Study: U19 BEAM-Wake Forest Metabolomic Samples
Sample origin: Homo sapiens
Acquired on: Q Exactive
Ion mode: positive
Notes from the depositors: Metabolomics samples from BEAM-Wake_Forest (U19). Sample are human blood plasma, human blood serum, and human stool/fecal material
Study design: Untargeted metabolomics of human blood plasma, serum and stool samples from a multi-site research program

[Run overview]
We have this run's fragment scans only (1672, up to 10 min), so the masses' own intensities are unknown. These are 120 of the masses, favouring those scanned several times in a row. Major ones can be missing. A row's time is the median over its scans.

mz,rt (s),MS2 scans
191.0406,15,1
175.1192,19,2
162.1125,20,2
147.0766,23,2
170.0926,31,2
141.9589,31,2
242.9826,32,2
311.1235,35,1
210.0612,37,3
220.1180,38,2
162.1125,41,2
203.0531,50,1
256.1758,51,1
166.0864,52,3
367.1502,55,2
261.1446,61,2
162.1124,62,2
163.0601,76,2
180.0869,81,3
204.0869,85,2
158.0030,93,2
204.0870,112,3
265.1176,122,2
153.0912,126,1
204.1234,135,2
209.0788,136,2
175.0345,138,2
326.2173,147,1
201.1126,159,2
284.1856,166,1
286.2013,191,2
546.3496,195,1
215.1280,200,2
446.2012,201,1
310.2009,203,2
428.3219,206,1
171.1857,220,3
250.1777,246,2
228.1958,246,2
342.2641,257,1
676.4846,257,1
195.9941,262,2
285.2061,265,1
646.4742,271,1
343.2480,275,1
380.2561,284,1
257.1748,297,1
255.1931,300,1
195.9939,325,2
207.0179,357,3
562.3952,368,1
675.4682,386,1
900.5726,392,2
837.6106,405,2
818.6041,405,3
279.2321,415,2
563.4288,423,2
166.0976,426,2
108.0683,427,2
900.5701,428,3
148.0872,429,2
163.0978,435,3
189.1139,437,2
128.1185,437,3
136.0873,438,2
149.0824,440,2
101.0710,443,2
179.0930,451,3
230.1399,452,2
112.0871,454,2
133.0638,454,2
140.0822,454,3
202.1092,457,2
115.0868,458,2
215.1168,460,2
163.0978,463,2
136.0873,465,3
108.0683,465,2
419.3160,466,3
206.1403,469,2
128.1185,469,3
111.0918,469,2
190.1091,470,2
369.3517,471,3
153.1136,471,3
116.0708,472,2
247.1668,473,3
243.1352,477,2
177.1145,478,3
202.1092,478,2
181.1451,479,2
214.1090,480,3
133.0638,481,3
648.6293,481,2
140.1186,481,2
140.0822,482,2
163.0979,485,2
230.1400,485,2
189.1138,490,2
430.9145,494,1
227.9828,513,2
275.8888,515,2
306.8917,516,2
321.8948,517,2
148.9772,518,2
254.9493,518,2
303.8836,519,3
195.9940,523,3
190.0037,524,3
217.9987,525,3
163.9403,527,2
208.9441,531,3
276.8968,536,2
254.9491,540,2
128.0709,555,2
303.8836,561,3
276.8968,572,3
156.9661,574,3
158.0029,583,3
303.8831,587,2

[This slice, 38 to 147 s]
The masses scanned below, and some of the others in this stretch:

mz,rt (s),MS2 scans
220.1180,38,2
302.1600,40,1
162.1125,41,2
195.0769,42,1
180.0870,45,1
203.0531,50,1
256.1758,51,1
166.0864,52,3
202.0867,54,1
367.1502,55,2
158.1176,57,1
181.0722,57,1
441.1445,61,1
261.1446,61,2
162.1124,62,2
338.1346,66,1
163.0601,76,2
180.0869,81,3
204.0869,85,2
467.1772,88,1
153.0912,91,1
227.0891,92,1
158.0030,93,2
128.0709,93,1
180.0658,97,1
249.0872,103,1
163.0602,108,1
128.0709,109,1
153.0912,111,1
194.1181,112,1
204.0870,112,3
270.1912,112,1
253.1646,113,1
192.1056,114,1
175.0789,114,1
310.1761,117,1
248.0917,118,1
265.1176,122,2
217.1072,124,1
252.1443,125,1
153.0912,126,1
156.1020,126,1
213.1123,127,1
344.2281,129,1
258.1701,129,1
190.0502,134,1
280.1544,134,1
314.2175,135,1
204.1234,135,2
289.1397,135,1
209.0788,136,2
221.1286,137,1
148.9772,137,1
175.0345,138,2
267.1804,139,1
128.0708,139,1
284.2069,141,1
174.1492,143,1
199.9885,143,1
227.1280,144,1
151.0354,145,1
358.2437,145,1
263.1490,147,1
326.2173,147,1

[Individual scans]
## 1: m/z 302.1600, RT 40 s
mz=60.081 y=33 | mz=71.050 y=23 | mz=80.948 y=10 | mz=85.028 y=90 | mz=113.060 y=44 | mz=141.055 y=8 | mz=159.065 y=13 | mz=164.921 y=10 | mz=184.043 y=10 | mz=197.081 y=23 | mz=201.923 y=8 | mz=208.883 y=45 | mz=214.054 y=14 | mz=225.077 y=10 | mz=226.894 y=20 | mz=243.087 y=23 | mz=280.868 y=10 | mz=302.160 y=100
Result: acylcarnitine; CAR 7:2;O2; C14H23NO6; [M+H]+.
Assigned peaks: 302.160 C14H24NO6+ (precursor); 243.087 C11H15O6+; 197.081 C10H13O4+; 159.065 C7H11O4+; 141.055 C7H9O3+; 113.060 C6H9O2+; 85.028 C4H5O2+; 71.050 C4H7O+; 60.081 C3H10N+

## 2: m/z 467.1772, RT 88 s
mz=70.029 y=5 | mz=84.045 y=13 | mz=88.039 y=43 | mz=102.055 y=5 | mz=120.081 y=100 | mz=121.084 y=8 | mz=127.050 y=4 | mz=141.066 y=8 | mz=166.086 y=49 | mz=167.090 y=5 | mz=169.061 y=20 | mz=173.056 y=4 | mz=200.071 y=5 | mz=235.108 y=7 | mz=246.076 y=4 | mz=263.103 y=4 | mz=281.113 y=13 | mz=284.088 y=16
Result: Ion C20H27N4O9+, likely [M+H]+ of C20H26N4O9; structure open. (p = 0.98). Class: Polypeptides.
Assigned peaks: 284.088 C11H14N3O6+; 281.113 C13H17N2O5+; 263.103 C13H15N2O4+; 235.108 C12H15N2O3+; 200.071 C12H10NO2+; 169.061 C7H9N2O3+; 166.086 C9H12NO2+; 141.066 C6H9N2O2+; 127.050 C5H7N2O2+; 120.081 C8H10N+; 102.055 C4H8NO2+; 88.039 C3H6NO2+; 84.045 C4H6NO+; 70.029 C3H4NO+
Ranked candidates for C20H26N4O9 [M+H]+: NC(CCC(=O)O)C(=O)NCC(=O)NC(CC(=O)O)C(=O)NC(Cc1ccccc1)C(=O)O (in silico), p=0.20; something else, p=0.80

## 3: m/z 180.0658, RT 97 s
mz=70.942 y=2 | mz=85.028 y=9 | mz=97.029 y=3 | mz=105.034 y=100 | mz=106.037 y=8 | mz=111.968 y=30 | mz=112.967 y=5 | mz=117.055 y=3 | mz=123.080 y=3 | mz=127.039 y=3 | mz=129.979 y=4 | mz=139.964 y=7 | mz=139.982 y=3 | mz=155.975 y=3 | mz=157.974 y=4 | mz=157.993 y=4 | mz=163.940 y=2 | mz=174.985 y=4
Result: The ion is C9H10NO3+. (p = 1.00). Class: Benzene and substituted derivatives.
Assigned peaks: 105.034 C7H5O+; 85.028 C4H5O2+

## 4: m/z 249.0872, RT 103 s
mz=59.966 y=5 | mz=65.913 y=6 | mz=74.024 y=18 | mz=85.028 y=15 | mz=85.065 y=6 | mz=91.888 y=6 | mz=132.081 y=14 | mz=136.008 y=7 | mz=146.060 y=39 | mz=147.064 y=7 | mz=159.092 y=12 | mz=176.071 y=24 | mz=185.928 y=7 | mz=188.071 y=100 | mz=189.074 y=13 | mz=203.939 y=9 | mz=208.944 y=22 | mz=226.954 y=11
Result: Ion C12H13N2O4+, likely [M+H]+ of C12H12N2O4; structure open. (p = 0.95).
Assigned peaks: 188.071 C11H10NO2+; 176.071 C10H10NO2+; 159.092 C10H11N2+; 146.060 C9H8NO+; 132.081 C9H10N+; 85.065 C5H9O+; 85.028 C4H5O2+; 74.024 C2H4NO2+
Ranked candidates for C12H12N2O4 [M+H]+: 2-(carboxyamino)-3-(1H-indol-3-yl)propanoic acid, O=C(O)NC(Cc1c[nH]c2ccccc12)C(=O)O, p=0.38; 3-(2-amino-2-carboxyethyl)indole-1-carboxylic acid, NC(Cc1cn(C(=O)O)c2ccccc12)C(=O)O, p=0.35; something else, p=0.27

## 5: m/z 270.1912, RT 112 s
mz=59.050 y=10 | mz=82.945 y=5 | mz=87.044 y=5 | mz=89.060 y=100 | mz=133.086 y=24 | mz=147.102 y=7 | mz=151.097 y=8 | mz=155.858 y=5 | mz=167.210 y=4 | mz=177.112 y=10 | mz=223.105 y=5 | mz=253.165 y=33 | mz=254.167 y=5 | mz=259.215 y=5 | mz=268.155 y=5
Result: Ion C11H28NO6+, likely [M+NH4]+ of C11H24O6; structure open. (p = 0.96). Class: Organooxygen compounds.
Assigned peaks: 253.165 C11H25O6+; 177.112 C8H17O4+; 151.097 C6H15O4+; 147.102 C7H15O3+; 133.086 C6H13O3+; 89.060 C4H9O2+; 87.044 C4H7O2+; 59.050 C3H7O+
Ranked candidates for C11H24O6 [M+NH4]+: CC(CO)OCCOCCOCCOCCO (in silico), p=0.10; CC(O)COCCOCCOCCOCCO, p=0.10; 2,5,8,11,14-Pentaoxahexadecan-16-ol, COCCOCCOCCOCCOCCO, p=0.07; something else, p=0.73

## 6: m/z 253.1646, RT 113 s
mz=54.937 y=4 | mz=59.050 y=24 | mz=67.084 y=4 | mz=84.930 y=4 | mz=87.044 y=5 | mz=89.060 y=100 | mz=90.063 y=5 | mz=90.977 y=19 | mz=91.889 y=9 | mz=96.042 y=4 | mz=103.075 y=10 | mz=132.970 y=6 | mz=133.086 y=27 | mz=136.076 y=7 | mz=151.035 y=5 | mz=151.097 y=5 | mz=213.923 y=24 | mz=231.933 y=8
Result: Comes out with scan 5, and the two masses fit one molecule, C11H24O6, as [M+NH4]+ there and [M+H]+ here. So this ion is probably C11H25O6+.
Assigned peaks: 151.097 C6H15O4+; 133.086 C6H13O3+; 103.075 C5H11O2+; 89.060 C4H9O2+; 87.044 C4H7O2+; 59.050 C3H7O+
Ranked candidates for C11H24O6 [M+H]+: OCCCOCCOCCOCCOCCO (in silico), p=0.10; 2,5,8,11,14-Pentaoxahexadecan-16-ol, COCCOCCOCCOCCOCCO, p=0.05; something else, p=0.85

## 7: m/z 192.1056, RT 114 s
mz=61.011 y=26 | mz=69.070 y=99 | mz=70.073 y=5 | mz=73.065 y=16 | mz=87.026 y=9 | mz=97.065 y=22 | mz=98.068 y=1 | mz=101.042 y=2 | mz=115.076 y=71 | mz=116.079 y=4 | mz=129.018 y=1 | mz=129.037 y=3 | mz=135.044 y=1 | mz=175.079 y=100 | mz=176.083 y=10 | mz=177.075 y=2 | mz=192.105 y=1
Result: The ion is C8H18NO2S+. (p = 1.00).
Assigned peaks: 192.105 C8H18NO2S+ (precursor); 175.079 C8H15O2S+; 115.076 C6H11O2+; 97.065 C6H9O+; 87.026 C4H7S+; 73.065 C4H9O+; 69.070 C5H9+; 61.011 C2H5S+

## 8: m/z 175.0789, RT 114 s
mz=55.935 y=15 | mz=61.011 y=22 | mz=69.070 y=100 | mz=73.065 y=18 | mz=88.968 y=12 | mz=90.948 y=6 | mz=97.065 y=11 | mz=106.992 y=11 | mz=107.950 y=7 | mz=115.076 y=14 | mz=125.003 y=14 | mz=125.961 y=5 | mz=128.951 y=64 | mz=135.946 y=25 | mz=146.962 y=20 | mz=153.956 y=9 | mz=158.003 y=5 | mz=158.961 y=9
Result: The ion is C8H15O2S+. Another ion of the same compound would help confirm this. (p = 0.97).
Assigned peaks: 115.076 C6H11O2+; 97.065 C6H9O+; 88.968 C2HO2S+; 73.065 C4H9O+; 69.070 C5H9+; 61.011 C2H5S+

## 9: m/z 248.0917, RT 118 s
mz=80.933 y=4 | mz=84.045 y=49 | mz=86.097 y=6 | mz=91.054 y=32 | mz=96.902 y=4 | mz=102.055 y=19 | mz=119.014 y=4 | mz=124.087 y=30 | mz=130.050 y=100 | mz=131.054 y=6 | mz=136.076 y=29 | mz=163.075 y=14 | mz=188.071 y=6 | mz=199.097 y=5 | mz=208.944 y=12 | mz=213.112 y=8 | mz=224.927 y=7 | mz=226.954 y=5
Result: The ion is C13H14NO4+. (p = 0.97). Class: Carboxylic acids and derivatives.
Assigned peaks: 188.071 C11H10NO2+; 163.075 C10H11O2+; 136.076 C8H10NO+; 130.050 C5H8NO3+; 102.055 C4H8NO2+; 91.054 C7H7+; 84.045 C4H6NO+

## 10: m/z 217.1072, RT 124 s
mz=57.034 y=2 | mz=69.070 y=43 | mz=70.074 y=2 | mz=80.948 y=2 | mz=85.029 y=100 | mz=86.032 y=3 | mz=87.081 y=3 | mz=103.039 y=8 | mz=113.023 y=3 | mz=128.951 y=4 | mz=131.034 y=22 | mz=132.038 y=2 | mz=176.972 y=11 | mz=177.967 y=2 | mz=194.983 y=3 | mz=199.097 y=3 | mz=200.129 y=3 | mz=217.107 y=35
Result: Best ion formula, uncertain: C10H17O5+. (p = 0.82).
Assigned peaks: 217.107 C10H17O5+ (precursor); 131.034 C5H7O4+; 103.039 C4H7O3+; 85.029 C4H5O2+; 69.070 C5H9+

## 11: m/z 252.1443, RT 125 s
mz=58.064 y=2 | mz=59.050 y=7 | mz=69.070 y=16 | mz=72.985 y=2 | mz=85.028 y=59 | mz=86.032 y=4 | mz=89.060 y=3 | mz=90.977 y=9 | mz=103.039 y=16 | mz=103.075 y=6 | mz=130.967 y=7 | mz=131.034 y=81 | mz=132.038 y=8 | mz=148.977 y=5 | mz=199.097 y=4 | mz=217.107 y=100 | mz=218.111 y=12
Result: Ion C10H22NO6+, likely [M+NH4]+ of C10H18O6; structure open. (p = 0.99).
Assigned peaks: 217.107 C10H17O5+; 131.034 C5H7O4+; 103.075 C5H11O2+; 103.039 C4H7O3+; 85.028 C4H5O2+; 69.070 C5H9+; 59.050 C3H7O+

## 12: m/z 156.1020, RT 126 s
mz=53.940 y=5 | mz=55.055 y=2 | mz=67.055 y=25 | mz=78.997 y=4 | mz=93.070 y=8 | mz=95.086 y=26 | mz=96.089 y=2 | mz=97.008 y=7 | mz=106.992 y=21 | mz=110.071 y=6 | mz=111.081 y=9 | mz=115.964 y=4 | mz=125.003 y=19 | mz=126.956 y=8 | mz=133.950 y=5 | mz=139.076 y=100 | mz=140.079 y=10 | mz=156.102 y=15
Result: The ion is C8H14NO2+. (p = 0.98).
Assigned peaks: 156.102 C8H14NO2+ (precursor); 139.076 C8H11O2+; 111.081 C7H11O+; 95.086 C7H11+; 93.070 C7H9+; 67.055 C5H7+

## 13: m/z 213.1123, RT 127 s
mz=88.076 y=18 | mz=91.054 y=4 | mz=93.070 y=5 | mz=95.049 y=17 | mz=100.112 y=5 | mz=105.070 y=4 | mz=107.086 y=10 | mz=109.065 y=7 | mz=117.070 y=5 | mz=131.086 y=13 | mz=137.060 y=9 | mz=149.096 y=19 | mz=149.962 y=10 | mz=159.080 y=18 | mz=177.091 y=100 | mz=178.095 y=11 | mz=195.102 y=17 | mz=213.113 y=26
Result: The ion is C11H17O4+. (p = 1.00).
Assigned peaks: 213.113 C11H17O4+ (precursor); 195.102 C11H15O3+; 177.091 C11H13O2+; 159.080 C11H11O+; 149.096 C10H13O+; 137.060 C8H9O2+; 131.086 C10H11+; 117.070 C9H9+; 109.065 C7H9O+; 107.086 C8H11+; 95.049 C6H7O+; 93.070 C7H9+; 91.054 C7H7+

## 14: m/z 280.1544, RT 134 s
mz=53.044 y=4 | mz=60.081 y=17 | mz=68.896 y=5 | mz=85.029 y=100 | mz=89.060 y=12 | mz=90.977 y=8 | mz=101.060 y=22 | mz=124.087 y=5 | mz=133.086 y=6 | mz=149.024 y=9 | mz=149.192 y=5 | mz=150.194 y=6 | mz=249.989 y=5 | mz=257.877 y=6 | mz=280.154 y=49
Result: The ion is C15H22NO4+. (p = 0.96).
Assigned peaks: 280.154 C15H22NO4+ (precursor); 149.024 C8H5O3+; 101.060 C5H9O2+; 85.029 C4H5O2+; 60.081 C3H10N+

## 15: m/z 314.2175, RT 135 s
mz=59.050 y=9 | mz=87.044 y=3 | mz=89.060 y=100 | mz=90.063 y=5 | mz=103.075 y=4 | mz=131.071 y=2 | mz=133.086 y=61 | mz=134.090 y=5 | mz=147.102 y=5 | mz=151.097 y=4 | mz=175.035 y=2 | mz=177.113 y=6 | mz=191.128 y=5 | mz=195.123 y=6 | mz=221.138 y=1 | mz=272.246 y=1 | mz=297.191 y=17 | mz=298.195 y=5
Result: Ion C13H32NO7+, likely [M+NH4]+ of C13H28O7; structure open. (p = 1.00). Class: Organooxygen compounds.
Assigned peaks: 297.191 C13H29O7+; 195.123 C8H19O5+; 147.102 C7H15O3+; 133.086 C6H13O3+; 89.060 C4H9O2+; 59.050 C3H7O+

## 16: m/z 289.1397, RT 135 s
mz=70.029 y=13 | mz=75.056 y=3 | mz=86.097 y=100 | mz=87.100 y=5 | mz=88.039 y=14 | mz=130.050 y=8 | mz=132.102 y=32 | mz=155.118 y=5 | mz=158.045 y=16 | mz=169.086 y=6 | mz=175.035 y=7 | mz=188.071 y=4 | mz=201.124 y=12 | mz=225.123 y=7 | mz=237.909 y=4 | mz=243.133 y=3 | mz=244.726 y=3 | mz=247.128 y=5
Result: Ion C12H21N2O6+, likely [M+H]+ of C12H20N2O6; structure open. (p = 0.99). Class: Carboxylic acids and derivatives.
Assigned peaks: 247.128 C10H19N2O5+; 225.123 C11H17N2O3+; 201.124 C9H17N2O3+; 175.035 C5H7N2O5+; 169.086 C9H13O3+; 158.045 C6H8NO4+; 155.118 C8H15N2O+; 132.102 C6H14NO2+; 130.050 C5H8NO3+; 88.039 C3H6NO2+; 86.097 C5H12N+; 70.029 C3H4NO+

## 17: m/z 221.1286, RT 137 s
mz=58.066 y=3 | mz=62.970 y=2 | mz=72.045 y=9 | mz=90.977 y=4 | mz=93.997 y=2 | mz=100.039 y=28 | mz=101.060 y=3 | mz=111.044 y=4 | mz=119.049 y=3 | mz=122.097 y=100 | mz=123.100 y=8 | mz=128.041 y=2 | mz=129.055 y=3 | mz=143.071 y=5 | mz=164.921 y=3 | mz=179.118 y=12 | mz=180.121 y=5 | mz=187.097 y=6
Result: Ion C12H17N2O2+, likely [M+H]+ of C12H16N2O2; structure open. (p = 0.98). Class: Carboxylic acids and derivatives.
Assigned peaks: 179.118 C10H15N2O+; 122.097 C8H12N+; 100.039 C4H6NO2+; 72.045 C3H6NO+

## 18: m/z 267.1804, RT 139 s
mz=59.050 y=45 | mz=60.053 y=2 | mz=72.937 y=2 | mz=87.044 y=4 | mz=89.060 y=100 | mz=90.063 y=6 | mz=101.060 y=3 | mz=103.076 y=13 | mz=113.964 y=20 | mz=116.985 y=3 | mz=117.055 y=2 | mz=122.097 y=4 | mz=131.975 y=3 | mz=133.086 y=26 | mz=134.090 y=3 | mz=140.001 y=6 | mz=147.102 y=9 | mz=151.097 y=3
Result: Ion C12H27O6+, likely [M+H]+ of C12H26O6; structure open. (p = 0.98). Class: Organooxygen compounds.
Assigned peaks: 147.102 C7H15O3+; 133.086 C6H13O3+; 103.076 C5H11O2+; 89.060 C4H9O2+; 87.044 C4H7O2+; 59.050 C3H7O+
Ranked candidates for C12H26O6 [M+H]+: CC(O)COCCOCCOCCOCC(C)O, p=0.08; CC(CO)OCCOCCOCCOC(C)CO, p=0.05; OCCCOCCOCCOCCOCCCO, p=0.05; CC(CO)OCC(C)OCCOCCOCCO (in silico), p=0.04; CC(O)COC(C)COCCOCCOCCO (in silico), p=0.03; something else, p=0.75

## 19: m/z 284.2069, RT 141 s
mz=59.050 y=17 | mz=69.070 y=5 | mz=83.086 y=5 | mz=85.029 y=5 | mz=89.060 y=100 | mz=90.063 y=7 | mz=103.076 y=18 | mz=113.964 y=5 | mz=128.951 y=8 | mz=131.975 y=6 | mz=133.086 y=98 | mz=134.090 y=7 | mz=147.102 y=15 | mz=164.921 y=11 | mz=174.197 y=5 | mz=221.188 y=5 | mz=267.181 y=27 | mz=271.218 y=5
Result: Comes out with scan 18, and the two masses fit one molecule, C12H26O6, as [M+H]+ there and [M+NH4]+ here. So this ion is probably C12H30NO6+.
Assigned peaks: 267.181 C12H27O6+; 147.102 C7H15O3+; 133.086 C6H13O3+; 103.076 C5H11O2+; 89.060 C4H9O2+; 85.029 C4H5O2+; 83.086 C6H11+; 69.070 C5H9+; 59.050 C3H7O+
Ranked candidates for C12H26O6 [M+NH4]+: CC(CO)OCC(C)OCCOCCOCCO (in silico), p=0.05; CC(O)COC(C)COCCOCCOCCO (in silico), p=0.05; COCCOCCOCCOCCOC(C)CO, p=0.03; something else, p=0.87

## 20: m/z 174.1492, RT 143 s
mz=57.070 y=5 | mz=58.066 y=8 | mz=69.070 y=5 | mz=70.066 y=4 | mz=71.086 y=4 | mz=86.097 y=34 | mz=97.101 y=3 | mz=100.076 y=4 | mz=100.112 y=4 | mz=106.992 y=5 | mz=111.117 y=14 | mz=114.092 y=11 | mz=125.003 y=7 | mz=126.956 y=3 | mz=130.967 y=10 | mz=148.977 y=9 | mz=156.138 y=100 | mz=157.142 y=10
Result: Ion C9H20NO2+, likely [M+H]+ of C9H19NO2; structure open. (p = 0.84).
Assigned peaks: 156.138 C9H18NO+; 114.092 C6H12NO+; 111.117 C8H15+; 100.076 C5H10NO+; 86.097 C5H12N+; 69.070 C5H9+; 58.066 C3H8N+; 57.070 C4H9+

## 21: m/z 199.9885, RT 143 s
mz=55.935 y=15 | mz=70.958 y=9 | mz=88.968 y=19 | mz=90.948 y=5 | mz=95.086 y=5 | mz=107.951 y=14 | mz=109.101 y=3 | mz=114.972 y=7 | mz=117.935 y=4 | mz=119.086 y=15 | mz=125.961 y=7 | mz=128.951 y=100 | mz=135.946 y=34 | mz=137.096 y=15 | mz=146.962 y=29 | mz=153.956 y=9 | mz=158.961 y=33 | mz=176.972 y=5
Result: Reads as inorganic or metal-containing ion. (p = 0.80)

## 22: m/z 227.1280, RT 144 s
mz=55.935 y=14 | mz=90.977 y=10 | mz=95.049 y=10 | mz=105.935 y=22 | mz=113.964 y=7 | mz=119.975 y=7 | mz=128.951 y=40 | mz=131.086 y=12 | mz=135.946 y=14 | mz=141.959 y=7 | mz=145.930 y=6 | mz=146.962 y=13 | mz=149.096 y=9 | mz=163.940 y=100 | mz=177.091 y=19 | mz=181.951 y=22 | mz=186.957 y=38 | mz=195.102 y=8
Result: Best ion formula, uncertain: C12H19O4+. Some main peaks are unassigned, so the spectrum may be mixed.

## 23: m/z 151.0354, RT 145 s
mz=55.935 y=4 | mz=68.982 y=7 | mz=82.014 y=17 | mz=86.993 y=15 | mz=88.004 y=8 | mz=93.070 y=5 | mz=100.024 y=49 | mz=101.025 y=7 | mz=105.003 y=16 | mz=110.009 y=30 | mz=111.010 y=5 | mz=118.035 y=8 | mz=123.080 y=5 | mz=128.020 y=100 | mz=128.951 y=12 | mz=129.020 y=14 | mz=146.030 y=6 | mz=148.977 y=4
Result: Likely magnesium adduct ion: MgC5H7N2O2+. (p = 0.79)

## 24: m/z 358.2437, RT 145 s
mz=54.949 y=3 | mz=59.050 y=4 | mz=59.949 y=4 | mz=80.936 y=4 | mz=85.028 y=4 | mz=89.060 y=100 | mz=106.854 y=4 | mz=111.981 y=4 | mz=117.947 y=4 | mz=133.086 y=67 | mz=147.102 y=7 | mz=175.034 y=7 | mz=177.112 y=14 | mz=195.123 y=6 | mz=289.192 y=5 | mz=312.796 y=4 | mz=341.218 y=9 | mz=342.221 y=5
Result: Ion C15H36NO8+, likely [M+NH4]+ of C15H32O8; structure open. (p = 0.97). Class: Organooxygen compounds.
Assigned peaks: 341.218 C15H33O8+; 195.123 C8H19O5+; 177.112 C8H17O4+; 147.102 C7H15O3+; 133.086 C6H13O3+; 89.060 C4H9O2+

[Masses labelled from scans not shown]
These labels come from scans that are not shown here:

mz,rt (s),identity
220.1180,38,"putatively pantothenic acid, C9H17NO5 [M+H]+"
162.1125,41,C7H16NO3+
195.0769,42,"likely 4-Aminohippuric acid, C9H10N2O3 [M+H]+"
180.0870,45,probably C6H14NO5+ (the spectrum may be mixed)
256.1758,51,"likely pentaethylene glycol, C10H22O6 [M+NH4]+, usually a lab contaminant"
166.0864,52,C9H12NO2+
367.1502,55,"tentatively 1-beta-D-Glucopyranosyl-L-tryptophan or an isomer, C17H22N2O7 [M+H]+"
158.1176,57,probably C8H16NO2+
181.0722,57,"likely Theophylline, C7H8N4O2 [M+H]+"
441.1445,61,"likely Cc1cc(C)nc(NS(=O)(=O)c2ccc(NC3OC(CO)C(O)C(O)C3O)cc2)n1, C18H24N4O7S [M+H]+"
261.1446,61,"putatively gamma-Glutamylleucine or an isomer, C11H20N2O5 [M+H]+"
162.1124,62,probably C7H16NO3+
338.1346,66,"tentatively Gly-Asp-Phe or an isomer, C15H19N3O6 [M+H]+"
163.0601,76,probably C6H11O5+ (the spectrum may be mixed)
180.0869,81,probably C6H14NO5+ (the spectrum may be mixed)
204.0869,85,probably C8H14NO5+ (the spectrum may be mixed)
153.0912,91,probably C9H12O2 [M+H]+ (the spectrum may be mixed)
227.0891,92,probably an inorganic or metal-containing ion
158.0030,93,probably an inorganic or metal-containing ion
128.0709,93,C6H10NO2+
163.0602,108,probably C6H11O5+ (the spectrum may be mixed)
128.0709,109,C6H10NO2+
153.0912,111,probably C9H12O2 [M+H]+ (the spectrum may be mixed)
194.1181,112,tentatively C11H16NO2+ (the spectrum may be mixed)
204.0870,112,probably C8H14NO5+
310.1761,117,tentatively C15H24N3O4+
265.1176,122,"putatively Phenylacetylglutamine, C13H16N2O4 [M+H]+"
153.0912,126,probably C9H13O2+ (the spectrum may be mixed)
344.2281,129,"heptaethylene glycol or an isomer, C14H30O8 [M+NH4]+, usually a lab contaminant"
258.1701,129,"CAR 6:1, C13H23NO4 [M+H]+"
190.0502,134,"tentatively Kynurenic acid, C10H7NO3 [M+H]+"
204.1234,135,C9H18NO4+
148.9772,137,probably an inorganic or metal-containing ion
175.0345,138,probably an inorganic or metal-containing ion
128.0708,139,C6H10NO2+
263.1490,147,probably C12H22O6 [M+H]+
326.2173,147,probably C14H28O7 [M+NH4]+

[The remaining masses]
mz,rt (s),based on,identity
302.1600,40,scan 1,"CAR 7:2;O2, C14H23NO6 [M+H]+"
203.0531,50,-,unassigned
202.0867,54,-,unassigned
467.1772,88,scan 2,probably C20H26N4O9 [M+H]+
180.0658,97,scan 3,C9H10NO3+
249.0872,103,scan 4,probably C12H12N2O4 [M+H]+
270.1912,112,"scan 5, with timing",probably [M+NH4]+ of the molecule that gives 253.1646 (C11H24O6)
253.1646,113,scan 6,probably C11H24O6 [M+H]+
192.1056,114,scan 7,C8H18NO2S+
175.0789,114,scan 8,probably C8H15O2S+
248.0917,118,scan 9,C13H14NO4+
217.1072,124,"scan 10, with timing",probably [M+H-H2O]+ of the molecule that gives 252.1443 (C10H18O6)
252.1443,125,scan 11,probably C10H18O6 [M+NH4]+
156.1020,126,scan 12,C8H14NO2+
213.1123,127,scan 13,C11H17O4+
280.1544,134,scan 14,C15H22NO4+
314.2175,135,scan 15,probably C13H28O7 [M+NH4]+
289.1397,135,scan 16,probably C12H20N2O6 [M+H]+
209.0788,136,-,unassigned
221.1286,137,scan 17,probably C12H16N2O2 [M+H]+
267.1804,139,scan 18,probably C12H26O6 [M+H]+
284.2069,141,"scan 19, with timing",probably [M+NH4]+ of the molecule that gives 267.1804 (C12H26O6)
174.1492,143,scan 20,probably C9H19NO2 [M+H]+
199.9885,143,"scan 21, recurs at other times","probably an inorganic or metal-containing ion (perhaps background, or a peak's tail)"
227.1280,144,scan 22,tentatively C12H19O4+ (the spectrum may be mixed)
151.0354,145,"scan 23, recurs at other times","probably a magnesium adduct ion (perhaps background, or a peak's tail)"
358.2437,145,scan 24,probably C15H32O8 [M+NH4]+

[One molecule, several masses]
- At 113 s, 2 masses probably come from one molecule, C11H24O6: 253.1646 [M+H]+ and 270.1912 [M+NH4]+.
- At 125 s, 2 masses probably come from one molecule, C10H18O6: 252.1443 [M+NH4]+ and 217.1072 [M+H-H2O]+.
- At 139 s, 2 masses probably come from one molecule, C12H26O6: 267.1804 [M+H]+ and 284.2069 [M+NH4]+.